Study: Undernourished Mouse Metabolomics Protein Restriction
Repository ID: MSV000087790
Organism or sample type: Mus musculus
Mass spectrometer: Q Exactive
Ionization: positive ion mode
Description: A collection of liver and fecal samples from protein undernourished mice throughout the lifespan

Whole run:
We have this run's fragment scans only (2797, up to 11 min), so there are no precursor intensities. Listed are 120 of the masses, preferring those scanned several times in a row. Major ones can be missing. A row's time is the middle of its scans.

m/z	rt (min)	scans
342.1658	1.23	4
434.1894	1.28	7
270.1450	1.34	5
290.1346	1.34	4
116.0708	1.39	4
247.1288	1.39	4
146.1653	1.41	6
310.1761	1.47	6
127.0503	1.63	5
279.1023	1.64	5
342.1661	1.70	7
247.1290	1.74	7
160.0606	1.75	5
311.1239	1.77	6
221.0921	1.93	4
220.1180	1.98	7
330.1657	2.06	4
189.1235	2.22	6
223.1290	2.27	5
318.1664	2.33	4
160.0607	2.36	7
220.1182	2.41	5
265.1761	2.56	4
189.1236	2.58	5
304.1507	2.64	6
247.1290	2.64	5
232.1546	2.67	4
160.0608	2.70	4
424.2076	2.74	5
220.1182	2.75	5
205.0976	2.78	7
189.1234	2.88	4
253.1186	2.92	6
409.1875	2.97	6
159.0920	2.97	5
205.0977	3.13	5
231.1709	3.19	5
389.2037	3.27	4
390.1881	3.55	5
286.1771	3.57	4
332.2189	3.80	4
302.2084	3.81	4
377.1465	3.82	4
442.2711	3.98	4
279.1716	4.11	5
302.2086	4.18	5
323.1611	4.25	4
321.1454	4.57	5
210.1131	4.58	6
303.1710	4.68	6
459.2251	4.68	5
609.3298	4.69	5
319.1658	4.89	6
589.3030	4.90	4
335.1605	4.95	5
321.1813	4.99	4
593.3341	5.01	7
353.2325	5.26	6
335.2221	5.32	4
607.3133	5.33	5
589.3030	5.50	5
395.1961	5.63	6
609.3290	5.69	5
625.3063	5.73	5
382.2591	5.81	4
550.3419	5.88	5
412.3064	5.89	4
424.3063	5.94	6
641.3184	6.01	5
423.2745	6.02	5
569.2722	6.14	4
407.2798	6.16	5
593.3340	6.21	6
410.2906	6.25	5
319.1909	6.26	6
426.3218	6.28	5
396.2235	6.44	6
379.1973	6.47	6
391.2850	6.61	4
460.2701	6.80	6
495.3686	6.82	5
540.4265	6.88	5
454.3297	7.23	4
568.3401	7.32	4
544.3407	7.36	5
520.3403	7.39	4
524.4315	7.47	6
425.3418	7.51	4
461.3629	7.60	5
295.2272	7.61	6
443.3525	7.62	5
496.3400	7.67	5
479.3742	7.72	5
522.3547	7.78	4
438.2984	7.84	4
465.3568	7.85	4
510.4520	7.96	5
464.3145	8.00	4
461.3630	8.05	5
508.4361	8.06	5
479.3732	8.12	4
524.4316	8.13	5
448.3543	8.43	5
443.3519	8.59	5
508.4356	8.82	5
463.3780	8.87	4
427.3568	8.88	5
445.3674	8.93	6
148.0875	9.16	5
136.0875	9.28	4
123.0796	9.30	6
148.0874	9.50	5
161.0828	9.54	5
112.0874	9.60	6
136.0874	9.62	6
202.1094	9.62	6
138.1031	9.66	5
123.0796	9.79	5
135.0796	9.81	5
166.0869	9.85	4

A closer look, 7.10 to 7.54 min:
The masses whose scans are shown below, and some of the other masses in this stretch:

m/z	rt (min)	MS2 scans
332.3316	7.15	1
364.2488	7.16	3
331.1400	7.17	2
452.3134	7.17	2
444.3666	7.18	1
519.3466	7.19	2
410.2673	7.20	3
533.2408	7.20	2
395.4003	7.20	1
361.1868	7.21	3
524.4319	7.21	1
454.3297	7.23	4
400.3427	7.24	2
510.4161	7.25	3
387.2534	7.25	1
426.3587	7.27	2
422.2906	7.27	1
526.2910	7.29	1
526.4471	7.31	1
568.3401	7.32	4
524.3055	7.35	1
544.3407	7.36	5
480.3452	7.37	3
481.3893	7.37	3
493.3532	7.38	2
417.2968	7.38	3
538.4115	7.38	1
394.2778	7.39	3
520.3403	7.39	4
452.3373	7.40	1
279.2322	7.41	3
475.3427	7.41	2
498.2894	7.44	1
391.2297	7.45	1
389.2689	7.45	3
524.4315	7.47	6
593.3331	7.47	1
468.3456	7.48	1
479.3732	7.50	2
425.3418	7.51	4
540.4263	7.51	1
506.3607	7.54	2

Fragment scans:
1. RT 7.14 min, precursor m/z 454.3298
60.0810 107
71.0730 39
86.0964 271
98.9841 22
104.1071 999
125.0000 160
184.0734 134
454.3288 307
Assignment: Likely the lipid LPC O-14:0 (C22H48NO6P, [M+H]+).
Assigned peaks: 60.0810 C3H10N+ | 86.0964 C5H12N+ | 104.1071 C5H14NO+ | 125.0000 C2H6O4P+ | 184.0734 C5H15NO4P+ | 454.3288 precursor

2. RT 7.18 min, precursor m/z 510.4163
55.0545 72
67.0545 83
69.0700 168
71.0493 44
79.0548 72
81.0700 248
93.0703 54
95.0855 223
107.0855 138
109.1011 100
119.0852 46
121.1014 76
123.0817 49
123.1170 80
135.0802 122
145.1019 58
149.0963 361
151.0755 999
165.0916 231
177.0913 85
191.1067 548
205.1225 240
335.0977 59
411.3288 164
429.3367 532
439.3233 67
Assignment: Ion formula probably C30H56NO5+.
Assigned peaks: 55.0545 C4H7+ | 67.0545 C5H7+ | 69.0700 C5H9+ | 71.0493 C4H7O+ | 79.0548 C6H7+ | 81.0700 C6H9+ | 93.0703 C7H9+ | 95.0855 C7H11+ | 107.0855 C8H11+ | 109.1011 C8H13+ | 119.0852 C9H11+ | 121.1014 C9H13+ | 123.1170 C9H15+ | 135.0802 C9H11O+ | 145.1019 C11H13+ | 149.0963 C10H13O+ | 151.0755 C9H11O2+ | 165.0916 C10H13O2+ | 177.0913 C11H13O2+ | 191.1067 C12H15O2+ | 205.1225 C13H17O2+ | 429.3367 C28H45O3+

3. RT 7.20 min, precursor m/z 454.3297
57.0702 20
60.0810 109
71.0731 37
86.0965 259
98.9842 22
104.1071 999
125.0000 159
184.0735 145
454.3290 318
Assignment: Likely the lipid LPC O-14:0 (C22H48NO6P, [M+H]+).
Assigned peaks: 60.0810 C3H10N+ | 86.0965 C5H12N+ | 104.1071 C5H14NO+ | 125.0000 C2H6O4P+ | 184.0735 C5H15NO4P+ | 454.3290 precursor

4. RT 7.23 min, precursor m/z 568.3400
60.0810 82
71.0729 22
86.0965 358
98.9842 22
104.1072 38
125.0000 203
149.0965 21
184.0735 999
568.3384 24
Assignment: LPC 22:6, C30H50NO7P, [M+H]+; lysophosphatidylcholine by its class-specific fragments.
Assigned peaks: 60.0810 C3H10N+ | 86.0965 C5H12N+ | 125.0000 C2H6O4P+ | 184.0735 C5H15NO4P+ | 568.3384 precursor

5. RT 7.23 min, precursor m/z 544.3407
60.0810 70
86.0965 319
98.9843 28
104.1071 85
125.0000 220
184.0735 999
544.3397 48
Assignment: lysophosphatidylcholine; LPC 20:4; C28H50NO7P; [M+H]+. The chain is known only by its carbons and double bonds.
Assigned peaks: 60.0810 C3H10N+ | 86.0965 C5H12N+ | 104.1071 C5H14NO+ | 125.0000 C2H6O4P+ | 184.0735 C5H15NO4P+ | 544.3397 precursor

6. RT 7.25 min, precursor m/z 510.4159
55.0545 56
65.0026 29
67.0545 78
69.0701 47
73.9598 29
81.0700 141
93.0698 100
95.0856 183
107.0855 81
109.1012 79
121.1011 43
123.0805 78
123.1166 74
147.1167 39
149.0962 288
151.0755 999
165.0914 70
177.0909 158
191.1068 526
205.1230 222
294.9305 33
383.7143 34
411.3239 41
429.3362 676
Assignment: Ion formula probably C30H56NO5+.
Assigned peaks: 55.0545 C4H7+ | 67.0545 C5H7+ | 69.0701 C5H9+ | 81.0700 C6H9+ | 93.0698 C7H9+ | 95.0856 C7H11+ | 107.0855 C8H11+ | 109.1012 C8H13+ | 121.1011 C9H13+ | 123.0805 C8H11O+ | 123.1166 C9H15+ | 149.0962 C10H13O+ | 151.0755 C9H11O2+ | 165.0914 C10H13O2+ | 177.0909 C11H13O2+ | 191.1068 C12H15O2+ | 205.1230 C13H17O2+ | 411.3239 C28H43O2+ | 429.3362 C28H45O3+

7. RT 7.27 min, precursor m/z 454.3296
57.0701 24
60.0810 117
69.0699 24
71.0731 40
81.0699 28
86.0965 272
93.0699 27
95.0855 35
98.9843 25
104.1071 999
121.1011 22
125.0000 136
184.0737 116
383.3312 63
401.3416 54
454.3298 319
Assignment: Likely the lipid LPC O-14:0 (C22H48NO6P, [M+H]+).
Assigned peaks: 60.0810 C3H10N+ | 86.0965 C5H12N+ | 104.1071 C5H14NO+ | 125.0000 C2H6O4P+ | 184.0737 C5H15NO4P+ | 454.3298 precursor

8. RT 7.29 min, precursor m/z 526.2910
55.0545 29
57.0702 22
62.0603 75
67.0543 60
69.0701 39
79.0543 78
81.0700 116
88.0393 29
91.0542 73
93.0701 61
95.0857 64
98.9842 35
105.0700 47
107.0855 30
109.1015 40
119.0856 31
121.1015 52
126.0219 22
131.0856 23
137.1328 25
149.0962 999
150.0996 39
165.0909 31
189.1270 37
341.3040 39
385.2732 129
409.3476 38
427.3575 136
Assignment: Ion formula probably C27H45NO7P+.
Assigned peaks: 62.0603 C2H8NO+ | 67.0543 C5H7+ | 79.0543 C6H7+ | 81.0700 C6H9+ | 91.0542 C7H7+ | 93.0701 C7H9+ | 95.0857 C7H11+ | 105.0700 C8H9+ | 109.1015 C8H13+ | 121.1015 C9H13+ | 149.0962 C10H13O+ | 385.2732 C25H37O3+

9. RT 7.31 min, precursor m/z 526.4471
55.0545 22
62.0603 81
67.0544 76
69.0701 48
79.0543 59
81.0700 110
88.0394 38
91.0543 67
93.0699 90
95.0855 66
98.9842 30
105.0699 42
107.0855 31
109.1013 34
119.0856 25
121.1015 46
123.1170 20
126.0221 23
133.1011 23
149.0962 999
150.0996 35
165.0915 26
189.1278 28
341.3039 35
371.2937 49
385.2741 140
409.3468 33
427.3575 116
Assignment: Ion formula probably C31H60NO5+. Another ion of the same compound would help confirm this.
Assigned peaks: 62.0603 C2H8NO+ | 67.0544 C5H7+ | 69.0701 C5H9+ | 79.0543 C6H7+ | 81.0700 C6H9+ | 91.0543 C7H7+ | 93.0699 C7H9+ | 95.0855 C7H11+ | 105.0699 C8H9+ | 121.1015 C9H13+ | 149.0962 C10H13O+ | 427.3575 C29H47O2+

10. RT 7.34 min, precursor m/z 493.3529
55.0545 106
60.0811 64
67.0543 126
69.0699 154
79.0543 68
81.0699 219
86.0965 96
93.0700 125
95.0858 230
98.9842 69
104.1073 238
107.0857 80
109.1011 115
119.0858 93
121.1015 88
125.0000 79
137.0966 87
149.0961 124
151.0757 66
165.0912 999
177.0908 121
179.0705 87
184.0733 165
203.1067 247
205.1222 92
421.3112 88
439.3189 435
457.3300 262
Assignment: Ion C29H49O6+, likely [M+H]+ of C29H48O6; structure open. Class: Prenol lipids.
Assigned peaks: 55.0545 C4H7+ | 67.0543 C5H7+ | 69.0699 C5H9+ | 79.0543 C6H7+ | 81.0699 C6H9+ | 93.0700 C7H9+ | 95.0858 C7H11+ | 107.0857 C8H11+ | 109.1011 C8H13+ | 119.0858 C9H11+ | 121.1015 C9H13+ | 137.0966 C9H13O+ | 149.0961 C10H13O+ | 151.0757 C9H11O2+ | 165.0912 C10H13O2+ | 177.0908 C11H13O2+ | 179.0705 C10H11O3+ | 203.1067 C13H15O2+ | 205.1222 C13H17O2+ | 421.3112 C29H41O2+ | 439.3189 C29H43O3+ loss of 3 H2O | 457.3300 C29H45O4+ loss of 2 H2O

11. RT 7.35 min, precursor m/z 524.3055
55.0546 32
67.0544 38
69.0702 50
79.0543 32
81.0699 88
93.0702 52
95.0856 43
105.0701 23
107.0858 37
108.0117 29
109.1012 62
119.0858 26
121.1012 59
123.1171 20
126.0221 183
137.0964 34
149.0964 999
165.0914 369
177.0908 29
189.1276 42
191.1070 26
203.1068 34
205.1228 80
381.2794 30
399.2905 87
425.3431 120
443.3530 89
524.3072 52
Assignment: The ion is C28H46NO6S+.
Assigned peaks: 69.0702 C5H9+ | 81.0699 C6H9+ | 93.0702 C7H9+ | 95.0856 C7H11+ | 109.1012 C8H13+ | 121.1012 C9H13+ | 126.0221 C2H8NO3S+ | 149.0964 C10H13O+ | 165.0914 C10H13O2+ | 189.1276 C13H17O+ | 205.1228 C13H17O2+ | 399.2905 C26H39O3+ | 524.3072 precursor

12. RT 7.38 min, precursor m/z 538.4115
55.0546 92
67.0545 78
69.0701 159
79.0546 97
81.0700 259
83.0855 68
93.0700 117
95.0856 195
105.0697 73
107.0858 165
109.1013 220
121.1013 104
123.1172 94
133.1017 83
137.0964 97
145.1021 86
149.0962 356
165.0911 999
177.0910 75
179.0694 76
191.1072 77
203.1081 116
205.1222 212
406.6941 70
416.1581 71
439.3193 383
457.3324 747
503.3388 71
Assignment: The ion is C31H56NO6+. Class: Prenol lipids.
Assigned peaks: 55.0546 C4H7+ | 67.0545 C5H7+ | 69.0701 C5H9+ | 79.0546 C6H7+ | 81.0700 C6H9+ | 83.0855 C6H11+ | 93.0700 C7H9+ | 95.0856 C7H11+ | 105.0697 C8H9+ | 107.0858 C8H11+ | 109.1013 C8H13+ | 121.1013 C9H13+ | 123.1172 C9H15+ | 133.1017 C10H13+ | 137.0964 C9H13O+ | 145.1021 C11H13+ | 149.0962 C10H13O+ | 165.0911 C10H13O2+ | 177.0910 C11H13O2+ | 179.0694 C10H11O3+ | 191.1072 C12H15O2+ | 205.1222 C13H17O2+ | 439.3193 C29H43O3+ | 457.3324 C29H45O4+

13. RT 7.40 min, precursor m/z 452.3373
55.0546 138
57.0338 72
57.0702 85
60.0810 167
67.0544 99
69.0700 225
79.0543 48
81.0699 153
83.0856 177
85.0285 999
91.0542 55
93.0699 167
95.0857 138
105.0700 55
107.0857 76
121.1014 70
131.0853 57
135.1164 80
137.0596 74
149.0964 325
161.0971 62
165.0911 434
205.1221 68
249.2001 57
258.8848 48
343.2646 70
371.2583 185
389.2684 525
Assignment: Lipid: CAR 19:3;O (C26H45NO5, [M+H]+). The places of the oxygens and of any double bond are not determined.
Assigned peaks: 55.0546 C4H7+ | 57.0338 C3H5O+ | 57.0702 C4H9+ | 60.0810 C3H10N+ | 67.0544 C5H7+ | 69.0700 C5H9+ | 79.0543 C6H7+ | 81.0699 C6H9+ | 83.0856 C6H11+ | 85.0285 C4H5O2+ | 91.0542 C7H7+ | 93.0699 C7H9+ | 95.0857 C7H11+ | 105.0700 C8H9+ | 107.0857 C8H11+ | 121.1014 C9H13+ | 131.0853 C10H11+ | 135.1164 C10H15+ | 137.0596 C8H9O2+ | 149.0964 C10H13O+ | 161.0971 C11H13O+ | 165.0911 C10H13O2+ | 205.1221 C13H17O2+ | 343.2646 C23H35O2+ | 371.2583 C24H35O3+ | 389.2684 C24H37O4+

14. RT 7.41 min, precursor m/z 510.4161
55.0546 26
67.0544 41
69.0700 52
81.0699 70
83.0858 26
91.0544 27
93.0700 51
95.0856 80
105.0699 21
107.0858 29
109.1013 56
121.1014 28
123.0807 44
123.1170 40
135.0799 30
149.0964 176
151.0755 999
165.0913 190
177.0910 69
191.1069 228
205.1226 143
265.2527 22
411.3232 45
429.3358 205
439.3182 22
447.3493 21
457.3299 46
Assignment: Ion formula probably C30H56NO5+.
Assigned peaks: 67.0544 C5H7+ | 69.0700 C5H9+ | 81.0699 C6H9+ | 93.0700 C7H9+ | 95.0856 C7H11+ | 109.1013 C8H13+ | 123.0807 C8H11O+ | 123.1170 C9H15+ | 149.0964 C10H13O+ | 151.0755 C9H11O2+ | 165.0913 C10H13O2+ | 177.0910 C11H13O2+ | 191.1069 C12H15O2+ | 205.1226 C13H17O2+ | 429.3358 C28H45O3+

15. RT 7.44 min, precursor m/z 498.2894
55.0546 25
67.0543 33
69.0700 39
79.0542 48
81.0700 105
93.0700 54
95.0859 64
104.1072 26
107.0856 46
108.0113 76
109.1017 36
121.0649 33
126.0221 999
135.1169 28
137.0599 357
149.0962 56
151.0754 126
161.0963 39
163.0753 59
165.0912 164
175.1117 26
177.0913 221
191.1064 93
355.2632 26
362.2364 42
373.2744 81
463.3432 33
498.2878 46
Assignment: The ion is C26H44NO6S+.
Assigned peaks: 79.0542 C6H7+ | 81.0700 C6H9+ | 93.0700 C7H9+ | 95.0859 C7H11+ | 107.0856 C8H11+ | 108.0113 C2H6NO2S+ | 126.0221 C2H8NO3S+ | 137.0599 C8H9O2+ | 149.0962 C10H13O+ | 151.0754 C9H11O2+ | 163.0753 C10H11O2+ | 165.0912 C10H13O2+ | 177.0913 C11H13O2+ | 191.1064 C12H15O2+ | 362.2364 C18H36NO4S+ | 373.2744 C24H37O3+ | 498.2878 precursor

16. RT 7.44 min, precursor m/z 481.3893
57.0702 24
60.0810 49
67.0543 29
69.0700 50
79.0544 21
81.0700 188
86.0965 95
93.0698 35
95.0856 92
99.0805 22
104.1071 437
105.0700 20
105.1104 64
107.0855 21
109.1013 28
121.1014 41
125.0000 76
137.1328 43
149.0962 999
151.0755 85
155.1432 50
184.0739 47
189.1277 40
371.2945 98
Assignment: Ion formula probably C29H53O5+. Another ion of the same compound would help confirm this.
Assigned peaks: 69.0700 C5H9+ | 81.0700 C6H9+ | 95.0856 C7H11+ | 121.1014 C9H13+ | 137.1328 C10H17+ | 149.0962 C10H13O+ | 151.0755 C9H11O2+ | 155.1432 C10H19O+

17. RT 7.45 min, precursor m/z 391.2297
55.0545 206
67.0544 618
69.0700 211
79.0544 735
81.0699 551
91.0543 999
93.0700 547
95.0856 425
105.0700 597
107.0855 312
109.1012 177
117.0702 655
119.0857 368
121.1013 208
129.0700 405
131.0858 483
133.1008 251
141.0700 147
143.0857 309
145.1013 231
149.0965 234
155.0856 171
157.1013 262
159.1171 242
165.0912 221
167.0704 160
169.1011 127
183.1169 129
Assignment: Tentative formulas, best first: C23H35O3S+ 0.76. Under C23H35O3S+: assigned product ions: 183.1169 C14H15+, 169.1011 C13H13+, 167.0704 C9H11O3+, 165.0912 C10H13O2+, 159.1171 C12H15+, 157.1013 C12H13+, 155.0856 C12H11+, 149.0965 C10H13O+, 145.1013 C11H13+, 143.0857 C11H11+, 141.0700 C11H9+, 133.1008 C10H13+, 131.0858 C10H11+, 129.0700 C10H9+, 121.1013 C9H13+, 119.0857 C9H11+, 117.0702 C9H9+, 109.1012 C8H13+, 107.0855 C8H11+, 105.0700 C8H9+, 95.0856 C7H11+, 93.0700 C7H9+, 91.0543 C7H7+, 81.0699 C6H9+, 79.0544 C6H7+, 69.0700 C5H9+, 67.0544 C5H7+, 55.0545 C4H7+.

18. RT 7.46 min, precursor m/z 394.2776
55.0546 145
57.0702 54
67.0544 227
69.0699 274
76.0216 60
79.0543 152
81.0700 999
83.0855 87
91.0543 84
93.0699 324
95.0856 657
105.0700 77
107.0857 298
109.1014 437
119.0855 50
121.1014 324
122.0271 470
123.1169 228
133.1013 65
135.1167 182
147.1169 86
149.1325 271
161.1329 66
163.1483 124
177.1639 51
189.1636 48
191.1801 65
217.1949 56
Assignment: [M+H]+ of C23H39NO2S; best candidate, uncertain: S-geranylgeranyl-cysteine, CC(C)=CCCC(C)=CCCC(C)=CCCC(C)=CCSCC(N)C(=O)O. Class: Prenol lipids.
Assigned peaks: 55.0546 C4H7+ | 57.0702 C4H9+ | 67.0544 C5H7+ | 69.0699 C5H9+ | 76.0216 C2H6NS+ | 79.0543 C6H7+ | 81.0700 C6H9+ | 83.0855 C6H11+ | 91.0543 C7H7+ | 93.0699 C7H9+ | 95.0856 C7H11+ | 105.0700 C8H9+ | 107.0857 C8H11+ | 109.1014 C8H13+ | 119.0855 C9H11+ | 121.1014 C9H13+ | 122.0271 C3H8NO2S+ | 123.1169 C9H15+ | 133.1013 C10H13+ | 135.1167 C10H15+ | 147.1169 C11H15+ | 149.1325 C11H17+ | 161.1329 C12H17+ | 163.1483 C12H19+ | 177.1639 C13H21+ | 189.1636 C14H21+ | 191.1801 C14H23+ | 217.1949 C16H25+
Possible structures for C23H39NO2S [M+H]+ (probability): S-geranylgeranyl-cysteine, CC(C)=CCCC(C)=CCCC(C)=CCCC(C)=CCSCC(N)C(=O)O 0.59 | CC(C)=CCCC(C)=CCC(C=C(C)CCC=C(C)C)SCC(N)C(=O)O 0.06 | CC(C)=CCCC(C)=CCCC(C)=CCCC(C)=CCNC(CS)C(=O)O 0.05 | CC(C)=CCCC(C)=CCCC(C)=CCCC(C)=CCOC(=O)C(N)CS 0.03 | something else 0.27

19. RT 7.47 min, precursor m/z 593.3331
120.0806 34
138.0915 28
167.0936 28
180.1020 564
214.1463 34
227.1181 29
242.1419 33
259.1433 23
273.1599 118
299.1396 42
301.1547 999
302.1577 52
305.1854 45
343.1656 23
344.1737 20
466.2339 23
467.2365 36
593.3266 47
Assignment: Ion C33H45N4O6+, likely [M+H]+ of C33H44N4O6; structure open. Class: Tetrapyrroles and derivatives.
Assigned peaks: 180.1020 C10H14NO2+ | 273.1599 C16H21N2O2+ | 299.1396 C17H19N2O3+ | 301.1547 C17H21N2O3+ | 305.1854 C17H25N2O3+

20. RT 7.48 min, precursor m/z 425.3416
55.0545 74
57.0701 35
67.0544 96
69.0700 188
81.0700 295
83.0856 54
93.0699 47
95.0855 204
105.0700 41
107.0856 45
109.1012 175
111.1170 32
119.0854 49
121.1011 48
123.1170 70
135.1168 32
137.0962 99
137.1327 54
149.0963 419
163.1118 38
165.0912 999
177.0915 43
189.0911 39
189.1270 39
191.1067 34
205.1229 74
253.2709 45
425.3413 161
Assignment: [M+H]+ of C29H44O2; a weak lead is alpha-Tocotrienol, CC(C)=CCCC(C)=CCCC(C)=CCCC1(C)CCc2c(C)c(O)c(C)c(C)c2O1 or something close to it. Class: Prenol lipids.
Assigned peaks: 55.0545 C4H7+ | 67.0544 C5H7+ | 69.0700 C5H9+ | 81.0700 C6H9+ | 83.0856 C6H11+ | 93.0699 C7H9+ | 95.0855 C7H11+ | 105.0700 C8H9+ | 107.0856 C8H11+ | 109.1012 C8H13+ | 119.0854 C9H11+ | 121.1011 C9H13+ | 123.1170 C9H15+ | 137.0962 C9H13O+ | 137.1327 C10H17+ | 149.0963 C10H13O+ | 165.0912 C10H13O2+ | 177.0915 C11H13O2+ | 205.1229 C13H17O2+ | 425.3413 precursor
Possible structures (probability): alpha-Tocotrienol, CC(C)=CCCC(C)=CCCC(C)=CCCC1(C)CCc2c(C)c(O)c(C)c(C)c2O1 as [M+H]+ 0.25 | CC(C)=CCCC(C)=CCCC(C)=CCCC(C)(O)CCc1c(C)c(O)c(C)c(C)c1O as [M+H-H2O]+ 0.08 | CC(C)=CCCC(C)=CCCC(C)=CCCC(C)(O)CCc1c(C)c(C)c(O)c(O)c1C as [M+H-H2O]+ 0.07 | CC(C)=CCCC(C)=CCCC(C)=CCCC(C)(O)CCc1c(C)c(C)c(C)c(O)c1O as [M+H-H2O]+ 0.05 | C=CC(=C(C)CCC=C(C)CCCC(C)C)C1(C)CCc2c(C)c(O)c(C)c(C)c2O1 as [M+H]+ 0.05 | something else 0.50

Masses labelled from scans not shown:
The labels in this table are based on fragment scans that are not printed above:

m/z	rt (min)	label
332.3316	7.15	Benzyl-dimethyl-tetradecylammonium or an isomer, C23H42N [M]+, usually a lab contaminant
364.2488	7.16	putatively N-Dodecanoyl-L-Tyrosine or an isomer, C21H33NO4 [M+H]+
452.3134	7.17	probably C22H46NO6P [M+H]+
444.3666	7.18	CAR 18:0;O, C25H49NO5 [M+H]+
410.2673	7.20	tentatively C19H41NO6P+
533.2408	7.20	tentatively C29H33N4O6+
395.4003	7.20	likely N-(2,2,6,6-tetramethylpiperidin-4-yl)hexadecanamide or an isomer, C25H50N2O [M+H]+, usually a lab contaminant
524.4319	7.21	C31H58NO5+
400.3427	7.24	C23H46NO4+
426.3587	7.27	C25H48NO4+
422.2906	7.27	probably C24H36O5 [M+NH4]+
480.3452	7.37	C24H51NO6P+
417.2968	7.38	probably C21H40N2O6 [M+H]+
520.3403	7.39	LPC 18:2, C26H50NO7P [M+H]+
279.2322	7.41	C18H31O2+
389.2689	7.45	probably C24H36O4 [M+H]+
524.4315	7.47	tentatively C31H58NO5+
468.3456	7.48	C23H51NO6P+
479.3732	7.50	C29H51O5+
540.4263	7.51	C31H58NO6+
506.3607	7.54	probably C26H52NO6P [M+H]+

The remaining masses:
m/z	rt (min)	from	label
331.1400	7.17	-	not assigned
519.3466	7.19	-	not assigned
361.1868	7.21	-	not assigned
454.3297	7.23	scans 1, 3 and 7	likely LPC O-14:0, C22H48NO6P [M+H]+
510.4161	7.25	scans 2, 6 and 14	tentatively C30H56NO5+
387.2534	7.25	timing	probably [M+H-H2O]+ of the molecule that gives 422.2906 (C24H36O5)
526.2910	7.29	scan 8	tentatively C27H45NO7P+
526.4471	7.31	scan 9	tentatively C31H60NO5+
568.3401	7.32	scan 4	LPC 22:6, C30H50NO7P [M+H]+
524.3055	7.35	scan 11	C28H46NO6S+
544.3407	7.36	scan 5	LPC 20:4, C28H50NO7P [M+H]+
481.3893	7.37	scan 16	tentatively C29H53O5+
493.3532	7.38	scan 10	probably C29H48O6 [M+H]+
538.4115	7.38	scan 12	C31H56NO6+
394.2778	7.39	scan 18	tentatively S-geranylgeranyl-cysteine, C23H39NO2S [M+H]+
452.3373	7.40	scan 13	CAR 19:3;O, C26H45NO5 [M+H]+
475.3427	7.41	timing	probably [M+H-H2O]+ of the molecule that gives 493.3532 (C29H48O6)
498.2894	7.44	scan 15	C26H44NO6S+
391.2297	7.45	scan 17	not assigned
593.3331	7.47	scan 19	probably C33H44N4O6 [M+H]+
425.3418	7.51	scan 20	tentatively alpha-Tocotrienol or an isomer, C29H44O2 [M+H]+

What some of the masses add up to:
- At 7.27 min, 2 masses probably come from one molecule, C24H36O5: 422.2906 [M+NH4]+ and 387.2534 [M+H-H2O]+.
- At 7.38 min, 2 masses probably come from one molecule, C29H48O6: 493.3532 [M+H]+ and 475.3427 [M+H-H2O]+.